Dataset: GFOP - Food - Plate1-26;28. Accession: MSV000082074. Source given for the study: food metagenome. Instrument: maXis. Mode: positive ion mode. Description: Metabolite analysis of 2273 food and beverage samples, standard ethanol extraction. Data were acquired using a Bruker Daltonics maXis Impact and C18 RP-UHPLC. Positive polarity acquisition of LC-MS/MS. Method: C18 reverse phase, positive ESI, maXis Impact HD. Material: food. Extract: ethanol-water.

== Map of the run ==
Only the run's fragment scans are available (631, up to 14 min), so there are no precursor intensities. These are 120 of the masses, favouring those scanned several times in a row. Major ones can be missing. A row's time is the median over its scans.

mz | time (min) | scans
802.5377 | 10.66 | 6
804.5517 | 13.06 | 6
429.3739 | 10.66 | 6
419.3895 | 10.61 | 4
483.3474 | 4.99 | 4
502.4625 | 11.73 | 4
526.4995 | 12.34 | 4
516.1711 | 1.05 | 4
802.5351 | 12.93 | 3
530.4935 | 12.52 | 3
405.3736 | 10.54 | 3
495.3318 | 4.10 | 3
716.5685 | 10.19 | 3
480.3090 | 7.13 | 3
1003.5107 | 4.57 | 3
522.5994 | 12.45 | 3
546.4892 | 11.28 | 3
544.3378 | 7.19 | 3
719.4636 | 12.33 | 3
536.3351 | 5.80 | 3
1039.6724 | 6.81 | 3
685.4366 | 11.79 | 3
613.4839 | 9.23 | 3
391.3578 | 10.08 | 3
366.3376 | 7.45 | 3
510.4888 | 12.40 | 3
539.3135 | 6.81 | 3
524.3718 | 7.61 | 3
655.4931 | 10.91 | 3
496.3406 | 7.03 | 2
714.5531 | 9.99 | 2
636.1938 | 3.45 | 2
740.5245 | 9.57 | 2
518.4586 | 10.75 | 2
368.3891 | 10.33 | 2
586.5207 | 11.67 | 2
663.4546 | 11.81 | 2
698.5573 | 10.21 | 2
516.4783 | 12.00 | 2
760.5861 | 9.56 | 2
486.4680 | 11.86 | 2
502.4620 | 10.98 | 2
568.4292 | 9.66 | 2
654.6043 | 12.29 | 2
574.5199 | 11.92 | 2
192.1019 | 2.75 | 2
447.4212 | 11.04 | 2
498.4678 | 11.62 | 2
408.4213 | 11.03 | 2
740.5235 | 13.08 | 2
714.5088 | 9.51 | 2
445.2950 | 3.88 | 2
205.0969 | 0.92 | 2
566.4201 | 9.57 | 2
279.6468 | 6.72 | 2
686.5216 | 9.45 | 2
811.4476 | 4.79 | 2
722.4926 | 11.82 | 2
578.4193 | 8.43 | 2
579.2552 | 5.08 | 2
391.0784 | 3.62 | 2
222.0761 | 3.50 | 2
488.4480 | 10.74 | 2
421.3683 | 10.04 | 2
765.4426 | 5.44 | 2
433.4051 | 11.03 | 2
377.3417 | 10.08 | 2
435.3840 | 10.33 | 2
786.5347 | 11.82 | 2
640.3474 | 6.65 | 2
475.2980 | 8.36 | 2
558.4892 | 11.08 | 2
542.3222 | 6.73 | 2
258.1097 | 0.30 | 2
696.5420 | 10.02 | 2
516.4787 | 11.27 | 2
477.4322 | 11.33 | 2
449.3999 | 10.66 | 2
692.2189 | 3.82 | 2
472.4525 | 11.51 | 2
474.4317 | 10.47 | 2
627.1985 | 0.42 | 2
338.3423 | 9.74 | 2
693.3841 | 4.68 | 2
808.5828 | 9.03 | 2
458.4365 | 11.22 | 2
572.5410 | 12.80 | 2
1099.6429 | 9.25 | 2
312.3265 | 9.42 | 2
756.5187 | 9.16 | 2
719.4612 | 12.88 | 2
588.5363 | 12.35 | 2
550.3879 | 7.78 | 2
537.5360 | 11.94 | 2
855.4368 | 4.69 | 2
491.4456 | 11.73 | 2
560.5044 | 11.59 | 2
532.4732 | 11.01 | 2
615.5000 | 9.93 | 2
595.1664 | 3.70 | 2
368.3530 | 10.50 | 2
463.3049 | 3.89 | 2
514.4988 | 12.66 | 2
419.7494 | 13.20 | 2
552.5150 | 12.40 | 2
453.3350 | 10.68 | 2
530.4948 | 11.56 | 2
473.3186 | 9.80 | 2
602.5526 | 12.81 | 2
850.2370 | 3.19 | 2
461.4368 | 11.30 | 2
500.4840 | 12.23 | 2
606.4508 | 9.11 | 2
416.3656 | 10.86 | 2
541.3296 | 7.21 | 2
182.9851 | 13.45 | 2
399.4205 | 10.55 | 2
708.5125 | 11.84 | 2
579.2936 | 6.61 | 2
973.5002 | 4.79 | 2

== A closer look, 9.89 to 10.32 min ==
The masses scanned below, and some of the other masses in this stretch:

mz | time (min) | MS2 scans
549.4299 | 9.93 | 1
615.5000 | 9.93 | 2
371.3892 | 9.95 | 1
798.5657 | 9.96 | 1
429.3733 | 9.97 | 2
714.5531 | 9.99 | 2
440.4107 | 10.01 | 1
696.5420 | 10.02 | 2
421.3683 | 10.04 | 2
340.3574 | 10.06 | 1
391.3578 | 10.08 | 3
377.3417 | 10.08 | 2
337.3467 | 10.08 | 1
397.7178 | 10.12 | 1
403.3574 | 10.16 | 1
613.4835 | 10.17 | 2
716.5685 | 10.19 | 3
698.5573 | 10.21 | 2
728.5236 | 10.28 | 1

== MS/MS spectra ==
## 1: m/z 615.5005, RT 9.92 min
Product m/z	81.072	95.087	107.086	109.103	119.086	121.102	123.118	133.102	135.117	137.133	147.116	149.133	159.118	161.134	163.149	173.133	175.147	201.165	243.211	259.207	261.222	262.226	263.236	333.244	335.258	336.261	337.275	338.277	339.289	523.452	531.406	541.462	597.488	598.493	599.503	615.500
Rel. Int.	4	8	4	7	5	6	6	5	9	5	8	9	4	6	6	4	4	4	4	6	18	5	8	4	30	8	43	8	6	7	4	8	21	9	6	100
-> Tentative composition C39H67O5+.
Fragment ions: 107.086 C8H11+ | 119.086 C9H11+ | 121.102 C9H13+ | 123.118 C9H15+ | 133.102 C10H13+ | 135.117 C10H15+ | 137.133 C10H17+ | 147.116 C11H15+ | 149.133 C11H17+ | 163.149 C12H19+ | 173.133 C13H17+ | 243.211 C18H27+ | 261.222 C18H29O+ | 263.236 C18H31O+ | 333.244 C21H33O3+ | 335.258 C21H35O3+ | 337.275 C21H37O3+ | 339.289 C21H39O3+ | 523.452 C36H59O2+ loss of C3H8O3 | 531.406 C33H55O5+ loss of C6H12 | 541.462 C36H61O3+ loss of C3H6O2 | 597.488 C39H65O4+ loss of H2O | 615.500 precursor

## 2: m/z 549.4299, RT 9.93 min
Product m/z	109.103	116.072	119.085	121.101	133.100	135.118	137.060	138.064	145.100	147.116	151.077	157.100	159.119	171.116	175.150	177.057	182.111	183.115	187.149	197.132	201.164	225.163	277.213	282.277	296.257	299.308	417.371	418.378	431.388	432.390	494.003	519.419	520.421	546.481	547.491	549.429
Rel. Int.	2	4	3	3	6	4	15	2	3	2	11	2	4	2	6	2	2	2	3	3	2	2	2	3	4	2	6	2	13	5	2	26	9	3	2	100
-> Losses from the precursor: CH2O to 519.419. Fragments with one fitting formula: 121.101 C9H13+. Formula: undetermined. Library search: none.

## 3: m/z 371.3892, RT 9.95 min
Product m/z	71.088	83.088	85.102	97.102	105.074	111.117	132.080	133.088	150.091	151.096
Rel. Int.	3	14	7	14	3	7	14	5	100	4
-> Fragments with one fitting formula: 150.091 C9H12NO+, 111.117 C8H15+, 97.102 C7H13+, 85.102 C6H13+. Formula: undetermined. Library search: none.

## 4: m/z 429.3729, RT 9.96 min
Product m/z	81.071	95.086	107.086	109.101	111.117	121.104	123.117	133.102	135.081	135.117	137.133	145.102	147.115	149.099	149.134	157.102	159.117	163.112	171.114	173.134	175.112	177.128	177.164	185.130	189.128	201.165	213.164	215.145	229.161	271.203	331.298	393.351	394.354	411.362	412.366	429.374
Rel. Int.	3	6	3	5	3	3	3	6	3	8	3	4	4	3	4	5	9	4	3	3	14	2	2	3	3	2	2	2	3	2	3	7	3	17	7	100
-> C29H49O2+; most likely C29H48O2 as [M+H]+. No structure assigned.
Ranked candidates for C29H48O2 [M+H]+: CCC(CCC(C)C1CCC2C3C(=O)C=C4CC(O)CCC4(C)C3CCC12C)C(C)C 0.16 | CCC(CCC(C)C1CCC2C3C(C=O)=C4CC(O)CCC4(C)C3CCC12C)C(C)C 0.06 | 1alpha-Hydroxyvitamin D5, C=C1C(=CC=C2CCCC3(C)C2CCC3C(C)CCC(CC)C(C)C)CC(O)CC1O 0.03 | other 0.75
Fragment ions: 95.086 C7H11+ | 107.086 C8H11+ | 109.101 C8H13+ | 111.117 C8H15+ | 123.117 C9H15+ | 133.102 C10H13+ | 135.081 C9H11O+ | 135.117 C10H15+ | 137.133 C10H17+ | 145.102 C11H13+ | 157.102 C12H13+ | 159.117 C12H15+ | 163.112 C11H15O+ | 175.112 C12H15O+ | 177.128 C12H17O+ | 177.164 C13H21+ | 189.128 C13H17O+ | 201.165 C15H21+ | 213.164 C16H21+ | 393.351 C29H45+ loss of 2 H2O | 411.362 C29H47O+ loss of H2O | 429.374 precursor

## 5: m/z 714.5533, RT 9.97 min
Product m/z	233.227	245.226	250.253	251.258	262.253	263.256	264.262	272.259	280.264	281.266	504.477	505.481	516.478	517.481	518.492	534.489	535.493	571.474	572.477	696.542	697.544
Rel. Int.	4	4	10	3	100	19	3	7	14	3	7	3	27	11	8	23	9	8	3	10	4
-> Tentatively the lipid HexCer 34:2;O3 (C40H75NO9, [M+H]+).
Fragment ions: 233.227 C17H29+ | 245.226 C18H29+ | 250.253 C17H32N+ | 262.253 C18H32N+ | 272.259 C16H34NO2+ | 280.264 C18H34NO+ | 504.477 C33H62NO2+ | 516.478 C34H62NO2+ | 518.492 C34H64NO2+ | 534.489 C34H64NO3+ | 571.474 C37H63O4+ | 696.542 C40H74NO8+ loss of H2O

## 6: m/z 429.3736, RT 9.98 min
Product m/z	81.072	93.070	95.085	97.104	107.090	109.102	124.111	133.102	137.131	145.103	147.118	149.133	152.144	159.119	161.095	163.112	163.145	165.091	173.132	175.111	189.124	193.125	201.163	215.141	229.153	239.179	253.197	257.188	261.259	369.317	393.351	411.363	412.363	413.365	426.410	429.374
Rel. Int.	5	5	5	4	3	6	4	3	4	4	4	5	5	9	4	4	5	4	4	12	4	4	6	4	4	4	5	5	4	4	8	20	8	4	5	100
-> Composition C29H49O2+; not identified further.

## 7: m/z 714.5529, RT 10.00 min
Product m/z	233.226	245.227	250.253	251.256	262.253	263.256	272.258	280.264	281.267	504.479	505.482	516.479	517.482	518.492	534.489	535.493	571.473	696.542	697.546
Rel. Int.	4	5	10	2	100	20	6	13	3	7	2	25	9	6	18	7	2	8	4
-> Tentatively the lipid HexCer 34:2;O3 (C40H75NO9, [M+H]+).
Fragment ions: 233.226 C17H29+ | 245.227 C18H29+ | 250.253 C17H32N+ | 262.253 C18H32N+ | 272.258 C16H34NO2+ | 280.264 C18H34NO+ | 504.479 C33H62NO2+ | 516.479 C34H62NO2+ | 518.492 C34H64NO2+ | 534.489 C34H64NO3+ | 696.542 C40H74NO8+ loss of H2O

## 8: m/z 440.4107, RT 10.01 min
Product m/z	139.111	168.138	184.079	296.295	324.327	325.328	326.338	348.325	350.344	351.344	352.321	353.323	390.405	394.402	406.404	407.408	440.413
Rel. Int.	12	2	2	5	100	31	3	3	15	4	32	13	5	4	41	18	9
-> C27H54NO3+; most likely C27H53NO3 as [M+H]+. No structure assigned.
Fragment ions: 139.111 C9H15O+ | 296.295 C19H38NO+ | 324.327 C21H42NO+ | 352.321 C22H42NO2+ loss of C5H12O | 440.413 precursor

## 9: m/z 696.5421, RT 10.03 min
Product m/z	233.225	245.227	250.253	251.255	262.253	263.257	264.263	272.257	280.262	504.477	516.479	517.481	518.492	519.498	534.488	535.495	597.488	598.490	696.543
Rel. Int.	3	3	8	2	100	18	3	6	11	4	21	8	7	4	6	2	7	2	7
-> Elutes with scan 5, and together they fit one molecule, C40H75NO9, as [M+H]+ there and [M+H-H2O]+ here. That would make the ion C40H74NO8+.
Fragment ions: 250.253 C17H32N+ | 262.253 C18H32N+ | 504.477 C33H62NO2+ | 516.479 C34H62NO2+ | 518.492 C34H64NO2+ | 534.488 C34H64NO3+ | 597.488 C39H65O4+ | 696.543 precursor

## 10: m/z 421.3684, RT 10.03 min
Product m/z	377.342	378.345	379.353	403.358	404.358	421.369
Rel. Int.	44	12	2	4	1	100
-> Tentative composition C27H49O3+.
Fragment ions: 377.342 C25H45O2+ loss of C2H4O | 403.358 C27H47O2+ loss of H2O | 421.369 precursor

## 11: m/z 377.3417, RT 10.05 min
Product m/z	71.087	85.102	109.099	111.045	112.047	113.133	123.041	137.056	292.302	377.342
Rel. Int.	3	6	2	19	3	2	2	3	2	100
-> C25H45O2+; most likely C25H44O2 as [M+H]+. No structure assigned. A better scan would help confirm this.
Ranked candidates for C25H44O2 [M+H]+: 4-nonadecoxyphenol, CCCCCCCCCCCCCCCCCCCOc1ccc(O)cc1 0.07 | 3-nonadecoxyphenol, CCCCCCCCCCCCCCCCCCCOc1cccc(O)c1 0.04 | other 0.89
Fragment ions: 85.102 C6H13+ | 111.045 C6H7O2+ | 113.133 C8H17+ | 377.342 precursor

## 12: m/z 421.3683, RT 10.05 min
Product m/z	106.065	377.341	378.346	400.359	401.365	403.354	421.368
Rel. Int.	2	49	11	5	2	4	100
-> Tentative composition C27H49O3+. Another ion of the same compound would help confirm this.
Fragment ions: 377.341 C25H45O2+ loss of C2H4O | 421.368 precursor

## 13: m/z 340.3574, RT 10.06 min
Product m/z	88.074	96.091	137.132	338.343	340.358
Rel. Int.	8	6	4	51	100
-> Tentative composition C22H46NO+.

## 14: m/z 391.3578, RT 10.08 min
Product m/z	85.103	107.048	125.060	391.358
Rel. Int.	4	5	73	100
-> C26H47O2+; most likely C26H46O2 as [M+H]+. No structure assigned.
Fragment ions: 125.060 C7H9O2+ | 391.358 precursor

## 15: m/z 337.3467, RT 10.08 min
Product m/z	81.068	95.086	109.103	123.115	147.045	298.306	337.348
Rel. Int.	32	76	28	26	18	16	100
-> Composition C23H45O+; not identified further. A better scan would help confirm this.

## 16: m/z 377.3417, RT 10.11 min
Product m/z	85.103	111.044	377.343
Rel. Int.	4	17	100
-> Likely 5-Nonadecylresorcinol, CCCCCCCCCCCCCCCCCCCc1cc(O)cc(O)c1 or a close isomer (C25H44O2, [M+H]+).
Fragment ions: 111.044 C6H7O2+ | 377.343 precursor

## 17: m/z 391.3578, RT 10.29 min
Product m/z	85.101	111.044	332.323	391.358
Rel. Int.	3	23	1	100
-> Tentative composition C26H47O2+.
Ranked candidates for C26H46O2 [M+H]+: 4-icosoxyphenol, CCCCCCCCCCCCCCCCCCCCOc1ccc(O)cc1 0.22 | 3-icosoxyphenol, CCCCCCCCCCCCCCCCCCCCOc1cccc(O)c1 0.14 | 1,4-Bis(decyloxy)benzene, CCCCCCCCCCOc1ccc(OCCCCCCCCCC)cc1 0.06 | 1,2-bis(3,7-dimethyloctoxy)benzene, CC(C)CCCC(C)CCOc1ccccc1OCCC(C)CCCC(C)C 0.04 | 2-icosoxyphenol, CCCCCCCCCCCCCCCCCCCCOc1ccccc1O 0.03 | other 0.51
Fragment ions: 85.101 C6H13+ | 111.044 C6H7O2+ | 391.358 precursor

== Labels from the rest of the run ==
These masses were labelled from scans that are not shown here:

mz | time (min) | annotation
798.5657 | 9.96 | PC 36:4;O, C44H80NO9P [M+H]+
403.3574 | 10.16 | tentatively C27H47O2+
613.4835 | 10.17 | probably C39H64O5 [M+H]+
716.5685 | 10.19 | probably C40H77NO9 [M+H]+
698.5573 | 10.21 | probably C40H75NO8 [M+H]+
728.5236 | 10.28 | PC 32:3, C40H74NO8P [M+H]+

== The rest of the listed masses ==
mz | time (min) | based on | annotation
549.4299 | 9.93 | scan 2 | no label
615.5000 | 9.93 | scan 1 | tentatively C39H67O5+
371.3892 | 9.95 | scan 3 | no label
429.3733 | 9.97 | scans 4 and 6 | probably C29H48O2 [M+H]+
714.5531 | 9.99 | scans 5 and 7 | tentatively HexCer 34:2;O3, C40H75NO9 [M+H]+
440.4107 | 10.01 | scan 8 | probably C27H53NO3 [M+H]+
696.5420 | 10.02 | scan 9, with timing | probably [M+H-H2O]+ of the molecule that gives 714.5531 (tentatively HexCer 34:2;O3)
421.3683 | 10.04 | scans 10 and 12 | tentatively C27H49O3+
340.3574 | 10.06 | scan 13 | tentatively C22H46NO+
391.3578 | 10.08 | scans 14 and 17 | probably C26H46O2 [M+H]+
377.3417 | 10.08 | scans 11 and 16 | likely 5-Nonadecylresorcinol or an isomer, C25H44O2 [M+H]+
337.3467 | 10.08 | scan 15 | probably C23H45O+
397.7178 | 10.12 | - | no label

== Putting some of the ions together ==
- At 9.99 min, 2 masses probably come from one molecule, tentatively HexCer 34:2;O3 (C40H75NO9): 714.5531 [M+H]+ and 696.5420 [M+H-H2O]+.